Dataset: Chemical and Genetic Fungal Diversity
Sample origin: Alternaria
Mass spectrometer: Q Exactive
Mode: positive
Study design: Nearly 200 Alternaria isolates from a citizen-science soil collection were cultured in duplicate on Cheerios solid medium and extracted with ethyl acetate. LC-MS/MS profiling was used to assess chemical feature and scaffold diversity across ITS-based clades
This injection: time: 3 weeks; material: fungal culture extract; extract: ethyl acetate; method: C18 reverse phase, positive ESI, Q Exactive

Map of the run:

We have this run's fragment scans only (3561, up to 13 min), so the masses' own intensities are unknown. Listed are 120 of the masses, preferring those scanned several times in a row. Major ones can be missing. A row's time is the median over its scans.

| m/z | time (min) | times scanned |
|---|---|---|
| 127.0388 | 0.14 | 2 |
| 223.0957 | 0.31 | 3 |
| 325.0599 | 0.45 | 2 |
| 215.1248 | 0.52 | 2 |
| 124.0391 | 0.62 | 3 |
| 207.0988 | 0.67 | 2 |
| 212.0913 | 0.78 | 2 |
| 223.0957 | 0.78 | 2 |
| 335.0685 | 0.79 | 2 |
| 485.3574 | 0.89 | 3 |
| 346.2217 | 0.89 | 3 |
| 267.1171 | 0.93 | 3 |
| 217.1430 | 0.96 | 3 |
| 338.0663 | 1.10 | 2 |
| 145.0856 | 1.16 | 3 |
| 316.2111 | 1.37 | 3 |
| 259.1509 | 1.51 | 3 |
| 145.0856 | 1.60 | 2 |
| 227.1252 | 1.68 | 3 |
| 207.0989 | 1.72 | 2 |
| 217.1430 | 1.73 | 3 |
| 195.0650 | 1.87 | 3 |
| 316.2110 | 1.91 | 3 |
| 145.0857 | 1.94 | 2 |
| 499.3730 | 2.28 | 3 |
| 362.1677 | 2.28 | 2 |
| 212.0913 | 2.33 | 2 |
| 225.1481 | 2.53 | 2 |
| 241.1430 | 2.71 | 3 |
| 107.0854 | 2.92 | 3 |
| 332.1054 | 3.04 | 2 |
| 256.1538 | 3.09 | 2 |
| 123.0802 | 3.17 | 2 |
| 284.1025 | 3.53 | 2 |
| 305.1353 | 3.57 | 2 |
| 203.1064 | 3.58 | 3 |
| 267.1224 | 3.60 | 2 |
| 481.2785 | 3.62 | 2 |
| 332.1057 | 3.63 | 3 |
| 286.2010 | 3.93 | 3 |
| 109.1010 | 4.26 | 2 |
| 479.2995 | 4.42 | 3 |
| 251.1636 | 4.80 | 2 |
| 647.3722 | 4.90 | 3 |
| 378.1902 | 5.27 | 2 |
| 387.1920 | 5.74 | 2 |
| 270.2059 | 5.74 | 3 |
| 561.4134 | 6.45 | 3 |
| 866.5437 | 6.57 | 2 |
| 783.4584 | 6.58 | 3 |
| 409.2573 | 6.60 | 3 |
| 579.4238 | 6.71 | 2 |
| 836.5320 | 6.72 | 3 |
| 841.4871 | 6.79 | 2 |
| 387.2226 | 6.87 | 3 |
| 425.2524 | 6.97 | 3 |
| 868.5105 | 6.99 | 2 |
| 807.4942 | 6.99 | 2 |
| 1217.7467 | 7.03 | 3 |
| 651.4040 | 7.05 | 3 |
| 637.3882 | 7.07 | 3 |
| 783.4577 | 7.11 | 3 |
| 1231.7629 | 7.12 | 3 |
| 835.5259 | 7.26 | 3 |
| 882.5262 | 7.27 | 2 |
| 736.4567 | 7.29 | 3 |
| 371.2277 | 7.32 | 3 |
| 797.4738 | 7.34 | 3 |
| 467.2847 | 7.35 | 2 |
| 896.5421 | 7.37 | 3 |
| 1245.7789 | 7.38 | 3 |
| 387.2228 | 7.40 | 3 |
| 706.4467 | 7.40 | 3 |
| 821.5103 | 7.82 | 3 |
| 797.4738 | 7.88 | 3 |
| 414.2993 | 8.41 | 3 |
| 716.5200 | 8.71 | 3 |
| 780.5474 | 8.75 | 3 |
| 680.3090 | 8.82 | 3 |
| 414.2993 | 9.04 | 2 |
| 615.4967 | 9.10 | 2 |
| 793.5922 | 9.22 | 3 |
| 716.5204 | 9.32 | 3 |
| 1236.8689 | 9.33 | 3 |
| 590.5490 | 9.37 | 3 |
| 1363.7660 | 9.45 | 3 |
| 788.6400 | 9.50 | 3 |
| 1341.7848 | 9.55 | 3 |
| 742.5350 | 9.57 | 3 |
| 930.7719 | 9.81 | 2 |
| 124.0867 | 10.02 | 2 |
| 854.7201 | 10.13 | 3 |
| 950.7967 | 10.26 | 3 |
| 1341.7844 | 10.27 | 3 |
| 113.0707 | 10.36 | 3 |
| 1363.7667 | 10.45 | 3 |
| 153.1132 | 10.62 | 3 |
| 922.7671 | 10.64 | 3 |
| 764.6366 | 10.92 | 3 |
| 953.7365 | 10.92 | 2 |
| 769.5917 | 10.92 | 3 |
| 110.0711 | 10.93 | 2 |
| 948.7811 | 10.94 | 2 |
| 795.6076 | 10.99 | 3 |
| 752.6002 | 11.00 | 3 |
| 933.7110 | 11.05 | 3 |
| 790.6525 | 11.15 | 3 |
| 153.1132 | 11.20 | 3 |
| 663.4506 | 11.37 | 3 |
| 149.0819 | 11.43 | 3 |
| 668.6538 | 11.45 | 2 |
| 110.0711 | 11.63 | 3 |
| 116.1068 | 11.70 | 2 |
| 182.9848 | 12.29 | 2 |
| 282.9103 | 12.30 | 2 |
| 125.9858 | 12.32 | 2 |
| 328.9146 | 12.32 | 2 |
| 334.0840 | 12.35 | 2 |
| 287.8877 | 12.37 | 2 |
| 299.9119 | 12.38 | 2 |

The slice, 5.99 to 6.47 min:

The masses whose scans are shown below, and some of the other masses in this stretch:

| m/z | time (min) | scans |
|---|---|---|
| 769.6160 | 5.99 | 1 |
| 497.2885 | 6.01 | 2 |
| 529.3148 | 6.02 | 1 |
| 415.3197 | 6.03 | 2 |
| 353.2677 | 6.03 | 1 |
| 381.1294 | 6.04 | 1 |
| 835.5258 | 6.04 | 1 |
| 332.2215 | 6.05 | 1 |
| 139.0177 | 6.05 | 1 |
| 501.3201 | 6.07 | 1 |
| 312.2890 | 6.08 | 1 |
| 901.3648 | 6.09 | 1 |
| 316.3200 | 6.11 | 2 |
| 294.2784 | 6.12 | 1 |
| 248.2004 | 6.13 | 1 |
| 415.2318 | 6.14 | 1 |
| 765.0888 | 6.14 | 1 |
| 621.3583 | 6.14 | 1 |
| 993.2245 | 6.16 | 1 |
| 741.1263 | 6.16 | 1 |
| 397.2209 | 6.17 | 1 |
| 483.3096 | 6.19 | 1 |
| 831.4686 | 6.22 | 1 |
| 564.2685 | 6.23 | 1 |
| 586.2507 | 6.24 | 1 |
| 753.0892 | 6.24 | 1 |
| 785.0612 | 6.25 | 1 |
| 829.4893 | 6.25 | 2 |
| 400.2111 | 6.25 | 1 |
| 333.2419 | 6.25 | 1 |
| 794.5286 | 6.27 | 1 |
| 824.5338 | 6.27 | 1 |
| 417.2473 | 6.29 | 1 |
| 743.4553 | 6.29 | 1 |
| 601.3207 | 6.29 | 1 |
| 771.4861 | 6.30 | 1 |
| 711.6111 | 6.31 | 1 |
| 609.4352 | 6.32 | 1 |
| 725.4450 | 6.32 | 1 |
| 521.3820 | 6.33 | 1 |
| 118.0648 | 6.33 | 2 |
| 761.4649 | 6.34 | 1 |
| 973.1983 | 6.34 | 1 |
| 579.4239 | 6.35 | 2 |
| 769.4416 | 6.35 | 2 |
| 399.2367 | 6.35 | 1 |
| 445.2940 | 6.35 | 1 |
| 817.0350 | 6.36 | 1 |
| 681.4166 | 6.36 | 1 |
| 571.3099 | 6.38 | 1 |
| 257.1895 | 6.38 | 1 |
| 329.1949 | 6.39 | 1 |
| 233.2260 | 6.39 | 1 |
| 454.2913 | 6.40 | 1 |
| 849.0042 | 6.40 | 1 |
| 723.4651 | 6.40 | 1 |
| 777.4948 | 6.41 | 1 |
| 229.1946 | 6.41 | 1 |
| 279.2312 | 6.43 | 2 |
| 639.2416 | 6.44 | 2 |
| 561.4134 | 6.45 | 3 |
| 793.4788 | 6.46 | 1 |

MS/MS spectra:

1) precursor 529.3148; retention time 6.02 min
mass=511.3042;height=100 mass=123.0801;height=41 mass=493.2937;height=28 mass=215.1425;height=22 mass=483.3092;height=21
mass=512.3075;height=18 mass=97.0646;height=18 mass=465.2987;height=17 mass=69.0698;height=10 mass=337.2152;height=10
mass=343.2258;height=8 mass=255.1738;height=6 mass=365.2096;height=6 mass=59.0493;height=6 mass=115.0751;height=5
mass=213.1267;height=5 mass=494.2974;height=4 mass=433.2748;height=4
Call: Ion formula C31H45O7+; adduct and structure open. (p = 1.00).
Annotated peaks: m/z 59.0493 C3H7O+; m/z 69.0698 C5H9+; m/z 97.0646 C6H9O+; m/z 115.0751 C6H11O2+; m/z 123.0801 C8H11O+; m/z 213.1267 C15H17O+; m/z 215.1425 C15H19O+; m/z 255.1738 C18H23O+; m/z 337.2152 C23H29O2+; m/z 343.2258 C22H31O3+; m/z 365.2096 C24H29O3+; m/z 465.2987 C30H41O4+ loss of CH2O2 + H2O; m/z 483.3092 C30H43O5+ loss of CH2O2; m/z 493.2937 C31H41O5+ loss of 2 H2O; m/z 511.3042 C31H43O6+ loss of H2O

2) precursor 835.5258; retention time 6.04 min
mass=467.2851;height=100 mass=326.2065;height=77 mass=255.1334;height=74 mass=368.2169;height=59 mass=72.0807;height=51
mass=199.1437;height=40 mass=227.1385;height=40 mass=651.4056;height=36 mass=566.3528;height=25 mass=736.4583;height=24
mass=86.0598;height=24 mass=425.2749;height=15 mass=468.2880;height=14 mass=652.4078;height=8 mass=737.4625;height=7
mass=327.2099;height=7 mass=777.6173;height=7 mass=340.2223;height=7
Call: By mass alone: 86.0598 C4H8NO+, 72.0807 C4H10N+.

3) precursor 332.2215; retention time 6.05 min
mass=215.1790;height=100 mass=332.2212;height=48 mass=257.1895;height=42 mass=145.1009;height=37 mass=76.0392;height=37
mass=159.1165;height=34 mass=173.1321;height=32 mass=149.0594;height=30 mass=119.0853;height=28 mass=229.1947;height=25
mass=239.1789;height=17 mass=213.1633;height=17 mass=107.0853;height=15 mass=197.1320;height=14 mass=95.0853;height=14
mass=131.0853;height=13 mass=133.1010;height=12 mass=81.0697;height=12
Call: Ion formula C20H30NO3+; adduct and structure open. (p = 1.00).
Annotated peaks: m/z 76.0392 C2H6NO2+; m/z 81.0697 C6H9+; m/z 95.0853 C7H11+; m/z 107.0853 C8H11+; m/z 119.0853 C9H11+; m/z 131.0853 C10H11+; m/z 133.1010 C10H13+; m/z 145.1009 C11H13+; m/z 149.0594 C9H9O2+; m/z 159.1165 C12H15+; m/z 173.1321 C13H17+; m/z 197.1320 C15H17+; m/z 213.1633 C16H21+; m/z 215.1790 C16H23+; m/z 229.1947 C17H25+; m/z 239.1789 C18H23+ loss of C2H7NO3; m/z 257.1895 C18H25O+ loss of C2H5NO2; m/z 332.2212 precursor

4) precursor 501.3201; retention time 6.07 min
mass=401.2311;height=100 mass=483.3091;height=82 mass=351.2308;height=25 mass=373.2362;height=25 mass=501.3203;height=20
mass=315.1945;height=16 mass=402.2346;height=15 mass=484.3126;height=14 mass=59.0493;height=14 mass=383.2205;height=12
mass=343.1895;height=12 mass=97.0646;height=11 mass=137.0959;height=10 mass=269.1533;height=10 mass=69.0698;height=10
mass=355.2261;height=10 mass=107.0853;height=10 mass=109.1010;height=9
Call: Ion formula C30H45O6+; adduct and structure open. (p = 1.00).
Annotated peaks: m/z 59.0493 C3H7O+; m/z 69.0698 C5H9+; m/z 97.0646 C6H9O+; m/z 107.0853 C8H11+; m/z 109.1010 C8H13+; m/z 137.0959 C9H13O+; m/z 269.1533 C18H21O2+; m/z 315.1945 C20H27O3+; m/z 343.1895 C21H27O4+; m/z 351.2308 C24H31O2+; m/z 355.2261 C23H31O3+; m/z 373.2362 C23H33O4+; m/z 383.2205 C24H31O4+; m/z 401.2311 C24H33O5+; m/z 483.3091 C30H43O5+ loss of H2O; m/z 501.3203 precursor

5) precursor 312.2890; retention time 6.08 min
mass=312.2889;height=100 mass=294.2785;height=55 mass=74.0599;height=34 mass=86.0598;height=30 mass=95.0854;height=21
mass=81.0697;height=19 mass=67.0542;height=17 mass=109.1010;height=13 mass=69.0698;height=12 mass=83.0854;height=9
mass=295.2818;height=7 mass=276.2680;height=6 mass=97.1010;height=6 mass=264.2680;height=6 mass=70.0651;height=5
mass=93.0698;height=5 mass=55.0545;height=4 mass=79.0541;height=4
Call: Level 3: related to SPB 17:1;O2, with +C2H2 (+26.0157 Da). 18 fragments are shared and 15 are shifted. Ion C19H38NO2+, neutral C19H37NO2. The formula is firmer than the structure.
Annotated peaks: m/z 55.0545 C4H7+; m/z 67.0542 C5H7+; m/z 69.0698 C5H9+; m/z 70.0651 C4H8N+; m/z 74.0599 C3H8NO+; m/z 79.0541 C6H7+; m/z 81.0697 C6H9+; m/z 83.0854 C6H11+; m/z 86.0598 C4H8NO+; m/z 93.0698 C7H9+; m/z 95.0854 C7H11+; m/z 97.1010 C7H13+; m/z 109.1010 C8H13+; m/z 264.2680 C18H34N+ loss of CH4O2; m/z 276.2680 C19H34N+ loss of 2 H2O; m/z 294.2785 C19H36NO+ loss of H2O; m/z 312.2889 precursor

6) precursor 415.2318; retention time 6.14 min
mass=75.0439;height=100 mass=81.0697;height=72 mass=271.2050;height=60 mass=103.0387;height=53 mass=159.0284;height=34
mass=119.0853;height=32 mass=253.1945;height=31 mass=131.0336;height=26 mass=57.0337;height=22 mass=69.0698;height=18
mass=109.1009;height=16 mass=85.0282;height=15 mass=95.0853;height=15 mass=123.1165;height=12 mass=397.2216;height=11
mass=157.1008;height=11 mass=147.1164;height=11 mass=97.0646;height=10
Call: Tentative composition C21H35O8+. (p = 0.78).
Annotated peaks: m/z 57.0337 C3H5O+; m/z 69.0698 C5H9+; m/z 75.0439 C3H7O2+; m/z 81.0697 C6H9+; m/z 85.0282 C4H5O2+; m/z 95.0853 C7H11+; m/z 97.0646 C6H9O+; m/z 103.0387 C4H7O3+; m/z 109.1009 C8H13+; m/z 119.0853 C9H11+; m/z 123.1165 C9H15+; m/z 131.0336 C5H7O4+; m/z 147.1164 C11H15+; m/z 157.1008 C12H13+; m/z 159.0284 C6H7O5+; m/z 253.1945 C19H25+; m/z 271.2050 C19H27O+; m/z 397.2216 C21H33O7+ loss of H2O

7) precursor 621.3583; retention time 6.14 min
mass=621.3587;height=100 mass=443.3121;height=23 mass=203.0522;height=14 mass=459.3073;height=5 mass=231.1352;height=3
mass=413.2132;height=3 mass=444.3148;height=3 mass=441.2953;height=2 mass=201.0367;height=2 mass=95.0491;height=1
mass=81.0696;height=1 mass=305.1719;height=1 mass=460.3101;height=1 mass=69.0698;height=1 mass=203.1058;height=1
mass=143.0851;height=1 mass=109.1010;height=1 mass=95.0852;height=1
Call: Losses from the precursor: C6H10O5 to 459.3073, C6H12O6 to 441.2953.

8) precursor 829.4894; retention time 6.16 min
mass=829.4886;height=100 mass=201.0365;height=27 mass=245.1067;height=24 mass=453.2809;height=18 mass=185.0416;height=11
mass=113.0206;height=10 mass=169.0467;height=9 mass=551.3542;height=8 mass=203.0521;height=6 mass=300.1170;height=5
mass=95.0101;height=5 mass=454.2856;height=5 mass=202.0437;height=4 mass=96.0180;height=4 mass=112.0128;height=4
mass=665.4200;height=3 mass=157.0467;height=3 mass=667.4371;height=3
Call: [M+Na]+ of C41H74O15; a weak lead is CCC(C)CC(C)CC(C)C(OC1OC(CO)C(O)C(O)C1O)C(C)C=C(C)C(O)C(C)C=C(C)C(O)C(C)C=C(C)C(=O)OC(CO)C(O)C(O)C(O)CO or something close to it. (p = 0.51).
Annotated peaks: m/z 95.0101 C3H4NaO2+; m/z 113.0206 C3H6NaO3+; m/z 157.0467 C5H10NaO4+; m/z 169.0467 C6H10NaO4+; m/z 185.0416 C6H10NaO5+; m/z 201.0365 C6H10NaO6+; m/z 203.0521 C6H12NaO6+; m/z 453.2809 C23H42NaO7+; m/z 551.3542 C29H52NaO8+; m/z 665.4200 C35H62NaO10+; m/z 667.4371 C35H64NaO10+; m/z 829.4886 precursor

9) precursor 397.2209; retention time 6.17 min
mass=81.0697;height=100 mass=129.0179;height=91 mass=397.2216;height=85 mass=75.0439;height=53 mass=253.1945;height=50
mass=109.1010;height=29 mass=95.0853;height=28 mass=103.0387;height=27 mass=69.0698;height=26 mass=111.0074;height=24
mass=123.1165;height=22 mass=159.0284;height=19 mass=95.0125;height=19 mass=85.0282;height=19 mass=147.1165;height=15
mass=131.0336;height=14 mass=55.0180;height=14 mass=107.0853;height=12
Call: Tentative composition C21H33O7+. (p = 0.77).
Annotated peaks: m/z 55.0180 C3H3O+; m/z 69.0698 C5H9+; m/z 75.0439 C3H7O2+; m/z 81.0697 C6H9+; m/z 85.0282 C4H5O2+; m/z 95.0125 C5H3O2+; m/z 95.0853 C7H11+; m/z 103.0387 C4H7O3+; m/z 107.0853 C8H11+; m/z 109.1010 C8H13+; m/z 111.0074 C5H3O3+; m/z 123.1165 C9H15+; m/z 129.0179 C5H5O4+; m/z 131.0336 C5H7O4+; m/z 147.1165 C11H15+; m/z 159.0284 C6H7O5+; m/z 253.1945 C19H25+; m/z 397.2216 precursor

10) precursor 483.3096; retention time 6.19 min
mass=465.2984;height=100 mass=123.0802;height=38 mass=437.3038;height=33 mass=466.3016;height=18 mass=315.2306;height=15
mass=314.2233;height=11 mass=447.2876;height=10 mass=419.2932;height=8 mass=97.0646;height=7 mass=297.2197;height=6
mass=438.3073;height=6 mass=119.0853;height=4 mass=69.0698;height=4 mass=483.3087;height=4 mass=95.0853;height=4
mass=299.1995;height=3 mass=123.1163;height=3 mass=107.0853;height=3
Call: Ion formula C30H43O5+; adduct and structure open. (p = 1.00).
Annotated peaks: m/z 97.0646 C6H9O+; m/z 119.0853 C9H11+; m/z 123.0802 C8H11O+; m/z 297.2197 C21H29O+; m/z 314.2233 C21H30O2+•; m/z 315.2306 C21H31O2+; m/z 419.2932 C29H39O2+ loss of CH2O2 + H2O; m/z 437.3038 C29H41O3+ loss of CH2O2; m/z 447.2876 C30H39O3+ loss of 2 H2O; m/z 465.2984 C30H41O4+ loss of H2O; m/z 483.3087 precursor

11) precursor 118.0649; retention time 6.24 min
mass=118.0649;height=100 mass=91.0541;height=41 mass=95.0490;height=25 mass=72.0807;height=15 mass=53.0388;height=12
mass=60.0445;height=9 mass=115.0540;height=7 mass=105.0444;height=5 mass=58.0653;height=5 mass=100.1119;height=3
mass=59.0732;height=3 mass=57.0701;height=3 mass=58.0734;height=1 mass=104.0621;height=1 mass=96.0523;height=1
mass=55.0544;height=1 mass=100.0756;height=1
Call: Ion formula C8H8N+; adduct and structure open.

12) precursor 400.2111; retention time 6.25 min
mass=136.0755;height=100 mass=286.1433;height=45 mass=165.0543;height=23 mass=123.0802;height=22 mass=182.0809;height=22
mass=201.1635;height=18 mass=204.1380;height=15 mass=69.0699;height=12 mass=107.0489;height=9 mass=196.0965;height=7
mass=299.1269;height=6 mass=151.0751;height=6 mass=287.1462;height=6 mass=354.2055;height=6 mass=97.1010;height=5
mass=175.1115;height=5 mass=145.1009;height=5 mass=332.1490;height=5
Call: C23H30NO5+; most likely C23H29NO5 as [M+H]+. No structure assigned. (p = 0.94).
Annotated peaks: m/z 69.0699 C5H9+; m/z 97.1010 C7H13+; m/z 107.0489 C7H7O+; m/z 123.0802 C8H11O+; m/z 136.0755 C8H10NO+; m/z 145.1009 C11H13+; m/z 151.0751 C9H11O2+; m/z 165.0543 C9H9O3+; m/z 175.1115 C12H15O+; m/z 182.0809 C9H12NO3+; m/z 196.0965 C10H14NO3+; m/z 201.1635 C15H21+; m/z 204.1380 C13H18NO+; m/z 286.1433 C17H20NO3+; m/z 299.1269 C18H19O4+; m/z 332.1490 C18H22NO5+ loss of C5H8; m/z 354.2055 C22H28NO3+ loss of CH2O2

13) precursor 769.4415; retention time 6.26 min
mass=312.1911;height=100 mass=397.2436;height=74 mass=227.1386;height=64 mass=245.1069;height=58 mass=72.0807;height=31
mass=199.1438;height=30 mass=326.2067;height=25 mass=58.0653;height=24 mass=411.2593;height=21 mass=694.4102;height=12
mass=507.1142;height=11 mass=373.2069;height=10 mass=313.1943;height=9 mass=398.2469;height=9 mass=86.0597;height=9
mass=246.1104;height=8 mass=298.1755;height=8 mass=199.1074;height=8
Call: Losses from the precursor: C2H5NO2 to 694.4102. By mass alone: 86.0597 C4H8NO+, 72.0807 C4H10N+, 58.0653 C3H8N+.

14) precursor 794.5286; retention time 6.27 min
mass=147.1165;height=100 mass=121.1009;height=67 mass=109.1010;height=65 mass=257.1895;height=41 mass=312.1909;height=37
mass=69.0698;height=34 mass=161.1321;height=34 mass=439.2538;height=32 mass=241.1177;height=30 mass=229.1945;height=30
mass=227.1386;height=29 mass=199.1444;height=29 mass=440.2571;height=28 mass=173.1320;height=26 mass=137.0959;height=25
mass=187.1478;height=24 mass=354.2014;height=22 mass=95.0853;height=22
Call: Ion formula C40H76NO14+; adduct and structure open. (p = 0.98).
Annotated peaks: m/z 69.0698 C5H9+; m/z 95.0853 C7H11+; m/z 109.1010 C8H13+; m/z 137.0959 C9H13O+; m/z 147.1165 C11H15+; m/z 161.1321 C12H17+; m/z 173.1320 C13H17+; m/z 187.1478 C14H19+; m/z 229.1945 C17H25+; m/z 257.1895 C18H25O+; m/z 439.2538 C20H39O10+

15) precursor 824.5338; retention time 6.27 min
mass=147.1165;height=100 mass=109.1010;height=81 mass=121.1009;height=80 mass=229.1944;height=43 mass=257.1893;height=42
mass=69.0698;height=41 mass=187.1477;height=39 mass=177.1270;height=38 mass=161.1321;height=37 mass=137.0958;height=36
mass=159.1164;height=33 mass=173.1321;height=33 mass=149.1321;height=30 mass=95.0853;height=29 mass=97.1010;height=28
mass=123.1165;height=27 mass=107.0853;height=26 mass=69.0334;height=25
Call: Elutes with scan 8, and together they fit one molecule, C41H74O15, as [M+Na]+ there and [M+NH4]+ here. From this scan alone: [M+NH4]+ of C41H74O15; a weak lead is CCC(C)CC(C)CC(C)C(OC1OC(CO)C(O)C(O)C1O)C(C)C=C(C)C(O)C(C)C=C(C)C(O)C(C)C=C(C)C(=O)OCC(O)C(O)C(O)C(O)CO or something close to it. (p = 0.51).
Annotated peaks: m/z 69.0334 C4H5O+; m/z 69.0698 C5H9+; m/z 95.0853 C7H11+; m/z 97.1010 C7H13+; m/z 107.0853 C8H11+; m/z 109.1010 C8H13+; m/z 123.1165 C9H15+; m/z 137.0958 C9H13O+; m/z 147.1165 C11H15+; m/z 149.1321 C11H17+; m/z 159.1164 C12H15+; m/z 161.1321 C12H17+; m/z 173.1321 C13H17+; m/z 177.1270 C12H17O+; m/z 187.1477 C14H19+; m/z 229.1944 C17H25+; m/z 257.1893 C18H25O+

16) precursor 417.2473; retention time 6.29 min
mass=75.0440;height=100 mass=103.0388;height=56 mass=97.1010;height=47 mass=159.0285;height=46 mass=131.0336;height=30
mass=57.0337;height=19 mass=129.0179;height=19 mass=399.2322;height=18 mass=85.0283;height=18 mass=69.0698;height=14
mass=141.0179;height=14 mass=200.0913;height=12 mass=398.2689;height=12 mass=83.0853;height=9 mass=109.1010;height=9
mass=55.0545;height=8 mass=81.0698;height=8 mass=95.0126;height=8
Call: Tentative composition C21H37O8+. (p = 0.79).
Annotated peaks: m/z 55.0545 C4H7+; m/z 57.0337 C3H5O+; m/z 69.0698 C5H9+; m/z 75.0440 C3H7O2+; m/z 81.0698 C6H9+; m/z 83.0853 C6H11+; m/z 85.0283 C4H5O2+; m/z 95.0126 C5H3O2+; m/z 97.1010 C7H13+; m/z 103.0388 C4H7O3+; m/z 109.1010 C8H13+; m/z 129.0179 C5H5O4+; m/z 131.0336 C5H7O4+; m/z 141.0179 C6H5O4+; m/z 159.0285 C6H7O5+

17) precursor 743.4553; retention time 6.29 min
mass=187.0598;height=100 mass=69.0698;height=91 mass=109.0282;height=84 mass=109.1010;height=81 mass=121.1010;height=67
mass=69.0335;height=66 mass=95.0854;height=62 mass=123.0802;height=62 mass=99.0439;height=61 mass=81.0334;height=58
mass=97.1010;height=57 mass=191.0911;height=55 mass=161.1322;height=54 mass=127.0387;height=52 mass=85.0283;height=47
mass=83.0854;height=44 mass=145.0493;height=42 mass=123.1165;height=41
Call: Tentative composition C39H67O13+. This ion alone may not settle the call. (p = 0.71).
Annotated peaks: m/z 69.0335 C4H5O+; m/z 69.0698 C5H9+; m/z 81.0334 C5H5O+; m/z 83.0854 C6H11+; m/z 85.0283 C4H5O2+; m/z 95.0854 C7H11+; m/z 97.1010 C7H13+; m/z 99.0439 C5H7O2+; m/z 109.0282 C6H5O2+; m/z 109.1010 C8H13+; m/z 123.0802 C8H11O+; m/z 123.1165 C9H15+; m/z 127.0387 C6H7O3+; m/z 145.0493 C6H9O4+; m/z 161.1322 C12H17+; m/z 187.0598 C8H11O5+; m/z 191.0911 C8H15O5+

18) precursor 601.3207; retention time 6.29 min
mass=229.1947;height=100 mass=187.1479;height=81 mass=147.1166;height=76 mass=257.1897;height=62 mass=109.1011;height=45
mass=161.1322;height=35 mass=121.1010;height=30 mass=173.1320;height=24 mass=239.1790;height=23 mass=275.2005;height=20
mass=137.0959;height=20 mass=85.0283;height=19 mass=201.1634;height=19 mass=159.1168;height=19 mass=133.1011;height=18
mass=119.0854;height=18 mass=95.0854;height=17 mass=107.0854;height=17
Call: Ion formula C30H49O12+; adduct and structure open. (p = 0.95).
Annotated peaks: m/z 85.0283 C4H5O2+; m/z 95.0854 C7H11+; m/z 107.0854 C8H11+; m/z 109.1011 C8H13+; m/z 119.0854 C9H11+; m/z 133.1011 C10H13+; m/z 137.0959 C9H13O+; m/z 147.1166 C11H15+; m/z 159.1168 C12H15+; m/z 161.1322 C12H17+; m/z 173.1320 C13H17+; m/z 187.1479 C14H19+; m/z 201.1634 C15H21+; m/z 229.1947 C17H25+; m/z 239.1790 C18H23+; m/z 257.1897 C18H25O+; m/z 275.2005 C18H27O2+

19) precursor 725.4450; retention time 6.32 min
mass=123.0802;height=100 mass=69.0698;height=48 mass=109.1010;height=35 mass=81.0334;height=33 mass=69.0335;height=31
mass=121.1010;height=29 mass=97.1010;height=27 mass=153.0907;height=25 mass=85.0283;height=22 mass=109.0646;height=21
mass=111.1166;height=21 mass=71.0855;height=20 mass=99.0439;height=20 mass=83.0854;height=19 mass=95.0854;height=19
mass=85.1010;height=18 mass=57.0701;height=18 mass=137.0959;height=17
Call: Tentative composition C39H65O12+. (p = 0.79).
Annotated peaks: m/z 57.0701 C4H9+; m/z 69.0335 C4H5O+; m/z 69.0698 C5H9+; m/z 71.0855 C5H11+; m/z 81.0334 C5H5O+; m/z 83.0854 C6H11+; m/z 85.0283 C4H5O2+; m/z 85.1010 C6H13+; m/z 95.0854 C7H11+; m/z 97.1010 C7H13+; m/z 99.0439 C5H7O2+; m/z 109.0646 C7H9O+; m/z 109.1010 C8H13+; m/z 111.1166 C8H15+; m/z 123.0802 C8H11O+; m/z 137.0959 C9H13O+; m/z 153.0907 C9H13O2+

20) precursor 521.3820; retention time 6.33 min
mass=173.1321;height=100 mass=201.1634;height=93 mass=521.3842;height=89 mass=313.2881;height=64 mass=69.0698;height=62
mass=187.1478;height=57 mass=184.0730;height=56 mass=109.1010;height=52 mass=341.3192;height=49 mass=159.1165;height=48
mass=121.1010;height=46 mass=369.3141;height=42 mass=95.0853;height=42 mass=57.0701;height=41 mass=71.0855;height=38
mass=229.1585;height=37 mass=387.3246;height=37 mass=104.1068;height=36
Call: Losses from the precursor: C6H12O6 to 341.3192. By mass alone: 173.1321 C13H17+, 159.1165 C12H15+, 109.1010 C8H13+, 104.1068 C5H14NO+, 95.0853 C7H11+, 71.0855 C5H11+, 69.0698 C5H9+, 57.0701 C4H9+. Often a marker: 104.1068 (choline); isomers are possible.

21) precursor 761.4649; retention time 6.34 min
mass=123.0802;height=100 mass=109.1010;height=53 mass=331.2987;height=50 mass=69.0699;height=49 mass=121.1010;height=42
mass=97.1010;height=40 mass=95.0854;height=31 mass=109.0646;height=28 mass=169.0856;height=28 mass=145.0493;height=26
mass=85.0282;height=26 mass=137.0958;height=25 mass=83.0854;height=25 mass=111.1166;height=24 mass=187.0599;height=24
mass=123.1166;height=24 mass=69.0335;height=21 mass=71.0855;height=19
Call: By mass alone: 145.0493 C6H9O4+, 137.0958 C9H13O+, 123.1166 C9H15+, 123.0802 C8H11O+, 111.1166 C8H15+, 109.1010 C8H13+, 109.0646 C7H9O+, 97.1010 C7H13+, 95.0854 C7H11+, 85.0282 C4H5O2+, 83.0854 C6H11+, 71.0855 C5H11+, 69.0699 C5H9+, 69.0335 C4H5O+.

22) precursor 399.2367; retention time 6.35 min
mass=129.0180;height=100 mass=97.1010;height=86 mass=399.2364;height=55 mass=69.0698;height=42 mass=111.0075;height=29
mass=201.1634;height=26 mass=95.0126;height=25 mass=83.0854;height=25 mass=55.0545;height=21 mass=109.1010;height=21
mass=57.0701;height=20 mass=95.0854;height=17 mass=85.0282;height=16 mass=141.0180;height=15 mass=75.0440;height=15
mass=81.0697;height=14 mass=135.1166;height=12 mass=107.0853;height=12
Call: Tentative composition C21H35O7+. (p = 0.79).
Annotated peaks: m/z 55.0545 C4H7+; m/z 57.0701 C4H9+; m/z 69.0698 C5H9+; m/z 75.0440 C3H7O2+; m/z 81.0697 C6H9+; m/z 83.0854 C6H11+; m/z 85.0282 C4H5O2+; m/z 95.0126 C5H3O2+; m/z 95.0854 C7H11+; m/z 97.1010 C7H13+; m/z 107.0853 C8H11+; m/z 109.1010 C8H13+; m/z 111.0075 C5H3O3+; m/z 129.0180 C5H5O4+; m/z 135.1166 C10H15+; m/z 141.0180 C6H5O4+; m/z 201.1634 C15H21+; m/z 399.2364 precursor

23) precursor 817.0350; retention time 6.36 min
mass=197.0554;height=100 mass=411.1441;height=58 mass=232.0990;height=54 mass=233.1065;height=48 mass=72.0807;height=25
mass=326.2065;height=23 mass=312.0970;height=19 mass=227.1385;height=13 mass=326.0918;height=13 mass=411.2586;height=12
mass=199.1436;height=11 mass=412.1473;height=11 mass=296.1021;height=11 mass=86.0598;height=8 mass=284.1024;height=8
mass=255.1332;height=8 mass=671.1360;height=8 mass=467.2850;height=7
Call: By mass alone: 86.0598 C4H8NO+, 72.0807 C4H10N+.

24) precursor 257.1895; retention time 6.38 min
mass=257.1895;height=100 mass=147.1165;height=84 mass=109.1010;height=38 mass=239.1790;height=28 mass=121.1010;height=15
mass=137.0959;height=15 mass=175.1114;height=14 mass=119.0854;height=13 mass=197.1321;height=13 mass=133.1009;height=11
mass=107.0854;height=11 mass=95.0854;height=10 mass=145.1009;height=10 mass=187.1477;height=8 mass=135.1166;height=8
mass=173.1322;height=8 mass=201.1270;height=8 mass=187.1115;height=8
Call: Ion formula C18H25O+; adduct and structure open. (p = 1.00).
Annotated peaks: m/z 95.0854 C7H11+; m/z 107.0854 C8H11+; m/z 109.1010 C8H13+; m/z 119.0854 C9H11+; m/z 133.1009 C10H13+; m/z 135.1166 C10H15+; m/z 137.0959 C9H13O+; m/z 145.1009 C11H13+; m/z 147.1165 C11H15+; m/z 173.1322 C13H17+ loss of C5H8O; m/z 175.1114 C12H15O+ loss of C6H10; m/z 187.1115 C13H15O+ loss of C5H10; m/z 187.1477 C14H19+ loss of C4H6O; m/z 197.1321 C15H17+ loss of C3H8O; m/z 201.1270 C14H17O+ loss of C4H8; m/z 239.1790 C18H23+ loss of H2O; m/z 257.1895 precursor

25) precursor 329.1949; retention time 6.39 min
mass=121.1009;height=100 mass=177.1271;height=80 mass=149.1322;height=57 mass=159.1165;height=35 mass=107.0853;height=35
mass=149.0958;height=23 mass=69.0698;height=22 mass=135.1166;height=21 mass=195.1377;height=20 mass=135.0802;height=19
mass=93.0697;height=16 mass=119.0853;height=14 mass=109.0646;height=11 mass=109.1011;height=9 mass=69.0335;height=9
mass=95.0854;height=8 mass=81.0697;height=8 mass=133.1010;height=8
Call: C17H29O6+; most likely C17H28O6 as [M+H]+. No structure assigned. (p = 0.90).
Annotated peaks: m/z 69.0335 C4H5O+; m/z 69.0698 C5H9+; m/z 81.0697 C6H9+; m/z 93.0697 C7H9+; m/z 95.0854 C7H11+; m/z 107.0853 C8H11+; m/z 109.0646 C7H9O+; m/z 109.1011 C8H13+; m/z 119.0853 C9H11+; m/z 133.1010 C10H13+; m/z 135.0802 C9H11O+; m/z 135.1166 C10H15+; m/z 149.0958 C10H13O+; m/z 149.1322 C11H17+; m/z 159.1165 C12H15+; m/z 177.1271 C12H17O+; m/z 195.1377 C12H19O2+

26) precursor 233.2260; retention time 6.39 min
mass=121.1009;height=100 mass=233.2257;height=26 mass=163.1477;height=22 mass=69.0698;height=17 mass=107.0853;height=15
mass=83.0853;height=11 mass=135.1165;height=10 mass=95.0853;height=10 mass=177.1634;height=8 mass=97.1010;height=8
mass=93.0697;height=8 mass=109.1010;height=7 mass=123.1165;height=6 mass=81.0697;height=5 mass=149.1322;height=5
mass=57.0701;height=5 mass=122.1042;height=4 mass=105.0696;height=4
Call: Ion formula C17H29+; adduct and structure open. (p = 1.00).
Annotated peaks: m/z 57.0701 C4H9+; m/z 69.0698 C5H9+; m/z 81.0697 C6H9+; m/z 83.0853 C6H11+; m/z 93.0697 C7H9+; m/z 95.0853 C7H11+; m/z 97.1010 C7H13+; m/z 107.0853 C8H11+; m/z 109.1010 C8H13+; m/z 123.1165 C9H15+; m/z 135.1165 C10H15+ loss of C7H14; m/z 149.1322 C11H17+ loss of C6H12; m/z 163.1477 C12H19+ loss of C5H10; m/z 177.1634 C13H21+ loss of C4H8; m/z 233.2257 precursor

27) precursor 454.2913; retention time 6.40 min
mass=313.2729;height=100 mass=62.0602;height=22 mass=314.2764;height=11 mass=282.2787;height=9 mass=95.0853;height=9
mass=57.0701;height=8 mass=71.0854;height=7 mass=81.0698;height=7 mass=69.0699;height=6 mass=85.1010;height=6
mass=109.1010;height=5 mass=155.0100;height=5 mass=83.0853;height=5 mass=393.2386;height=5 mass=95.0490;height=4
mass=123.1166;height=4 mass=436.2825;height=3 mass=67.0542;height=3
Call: Level 3: LPE 16:0 | C21H44NO7P | [M+H]+.
Annotated peaks: m/z 57.0701 C4H9+; m/z 62.0602 C2H8NO+; m/z 69.0699 C5H9+; m/z 71.0854 C5H11+; m/z 81.0698 C6H9+; m/z 83.0853 C6H11+; m/z 85.1010 C6H13+; m/z 95.0490 C6H7O+; m/z 95.0853 C7H11+; m/z 109.1010 C8H13+; m/z 155.0100 C3H8O5P+; m/z 282.2787 C18H36NO+; m/z 313.2729 C19H37O3+; m/z 393.2386 C19H38O6P+ loss of C2H7NO

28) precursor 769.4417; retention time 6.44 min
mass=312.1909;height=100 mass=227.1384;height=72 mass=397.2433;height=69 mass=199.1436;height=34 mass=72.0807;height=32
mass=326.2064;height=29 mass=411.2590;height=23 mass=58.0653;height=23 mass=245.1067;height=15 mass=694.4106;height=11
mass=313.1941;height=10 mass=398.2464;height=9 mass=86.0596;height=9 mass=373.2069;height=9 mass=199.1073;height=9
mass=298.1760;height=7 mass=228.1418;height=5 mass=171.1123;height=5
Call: Losses from the precursor: C2H5NO2 to 694.4106. By mass alone: 171.1123 C8H15N2O2+, 86.0596 C4H8NO+, 72.0807 C4H10N+, 58.0653 C3H8N+.

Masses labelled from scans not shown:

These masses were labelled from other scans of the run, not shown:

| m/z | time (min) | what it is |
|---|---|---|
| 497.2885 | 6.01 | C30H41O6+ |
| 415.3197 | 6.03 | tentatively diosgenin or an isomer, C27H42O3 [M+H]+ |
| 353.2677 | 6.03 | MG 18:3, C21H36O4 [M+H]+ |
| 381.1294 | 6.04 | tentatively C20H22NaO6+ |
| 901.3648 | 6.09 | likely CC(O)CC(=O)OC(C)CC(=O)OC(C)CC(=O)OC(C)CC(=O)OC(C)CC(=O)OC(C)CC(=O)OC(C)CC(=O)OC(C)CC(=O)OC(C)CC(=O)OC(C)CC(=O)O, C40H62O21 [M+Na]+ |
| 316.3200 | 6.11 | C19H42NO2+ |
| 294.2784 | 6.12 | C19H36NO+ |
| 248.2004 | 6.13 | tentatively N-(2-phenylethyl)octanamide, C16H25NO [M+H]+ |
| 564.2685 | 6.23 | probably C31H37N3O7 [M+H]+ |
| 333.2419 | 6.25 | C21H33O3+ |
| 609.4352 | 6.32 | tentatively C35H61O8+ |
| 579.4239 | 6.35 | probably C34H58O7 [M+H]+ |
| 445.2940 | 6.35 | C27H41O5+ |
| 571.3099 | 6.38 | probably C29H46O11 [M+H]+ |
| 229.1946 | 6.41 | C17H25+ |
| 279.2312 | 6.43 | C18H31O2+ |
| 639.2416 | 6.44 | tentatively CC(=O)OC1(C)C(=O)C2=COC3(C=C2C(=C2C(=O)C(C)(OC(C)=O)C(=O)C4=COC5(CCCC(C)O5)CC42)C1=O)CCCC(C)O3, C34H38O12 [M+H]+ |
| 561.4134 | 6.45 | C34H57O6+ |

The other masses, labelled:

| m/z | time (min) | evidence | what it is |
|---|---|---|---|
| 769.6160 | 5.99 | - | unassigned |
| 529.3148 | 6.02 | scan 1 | C31H45O7+ |
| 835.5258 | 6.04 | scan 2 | unassigned |
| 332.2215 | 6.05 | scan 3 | C20H30NO3+ |
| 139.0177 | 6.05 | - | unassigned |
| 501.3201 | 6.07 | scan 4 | C30H45O6+ |
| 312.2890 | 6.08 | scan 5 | C19H38NO2+ |
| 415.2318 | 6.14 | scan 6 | tentatively C21H35O8+ |
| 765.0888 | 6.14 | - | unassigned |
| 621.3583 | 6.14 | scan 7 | unassigned |
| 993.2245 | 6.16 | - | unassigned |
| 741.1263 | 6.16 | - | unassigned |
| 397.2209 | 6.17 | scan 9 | tentatively C21H33O7+ |
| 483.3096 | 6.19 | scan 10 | C30H43O5+ |
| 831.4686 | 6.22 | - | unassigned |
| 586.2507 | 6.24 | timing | probably [M+Na]+ of the molecule that gives 564.2685 (C31H37N3O7) |
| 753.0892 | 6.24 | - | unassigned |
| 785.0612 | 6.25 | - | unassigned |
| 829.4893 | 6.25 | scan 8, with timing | tentatively CCC(C)CC(C)CC(C)C(OC1OC(CO)C(O)C(O)C1O)C(C)C=C(C)C(O)C(C)C=C(C)C(O)C(C)C=C(C)C(=O)OC(CO)C(O)C(O)C(O)CO or an isomer, C41H74O15 [M+Na]+, though it may just be [M+Na]+ of the molecule that gives 824.5338 (C41H74O15) |
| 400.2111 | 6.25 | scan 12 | probably C23H29NO5 [M+H]+ |
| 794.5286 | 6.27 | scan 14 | C40H76NO14+ |
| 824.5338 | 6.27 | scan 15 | tentatively CCC(C)CC(C)CC(C)C(OC1OC(CO)C(O)C(O)C1O)C(C)C=C(C)C(O)C(C)C=C(C)C(O)C(C)C=C(C)C(=O)OCC(O)C(O)C(O)C(O)CO or an isomer, C41H74O15 [M+NH4]+ |
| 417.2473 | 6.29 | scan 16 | tentatively C21H37O8+ |
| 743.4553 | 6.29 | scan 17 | tentatively C39H67O13+ |
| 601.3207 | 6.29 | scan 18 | C30H49O12+ |
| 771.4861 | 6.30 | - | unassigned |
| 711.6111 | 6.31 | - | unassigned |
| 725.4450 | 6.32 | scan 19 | tentatively C39H65O12+ |
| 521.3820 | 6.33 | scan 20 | unassigned |
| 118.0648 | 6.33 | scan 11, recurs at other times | probably C8H8N+ (perhaps background, or a peak's tail) |
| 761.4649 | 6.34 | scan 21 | unassigned |
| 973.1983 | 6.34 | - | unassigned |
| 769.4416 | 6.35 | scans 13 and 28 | unassigned |
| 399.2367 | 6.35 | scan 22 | tentatively C21H35O7+ |
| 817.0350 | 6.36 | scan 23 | unassigned |
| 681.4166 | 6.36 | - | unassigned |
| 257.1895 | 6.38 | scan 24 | C18H25O+ |
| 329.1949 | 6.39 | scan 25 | probably C17H28O6 [M+H]+ |
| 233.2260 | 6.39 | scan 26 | C17H29+ |
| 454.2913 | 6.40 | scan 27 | LPE 16:0, C21H44NO7P [M+H]+ |
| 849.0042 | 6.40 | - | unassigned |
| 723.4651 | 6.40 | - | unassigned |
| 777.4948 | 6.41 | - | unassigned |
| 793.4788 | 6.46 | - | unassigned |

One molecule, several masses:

- At 6.23 min, 2 masses probably come from one molecule, C31H37N3O7: 564.2685 [M+H]+ and 586.2507 [M+Na]+.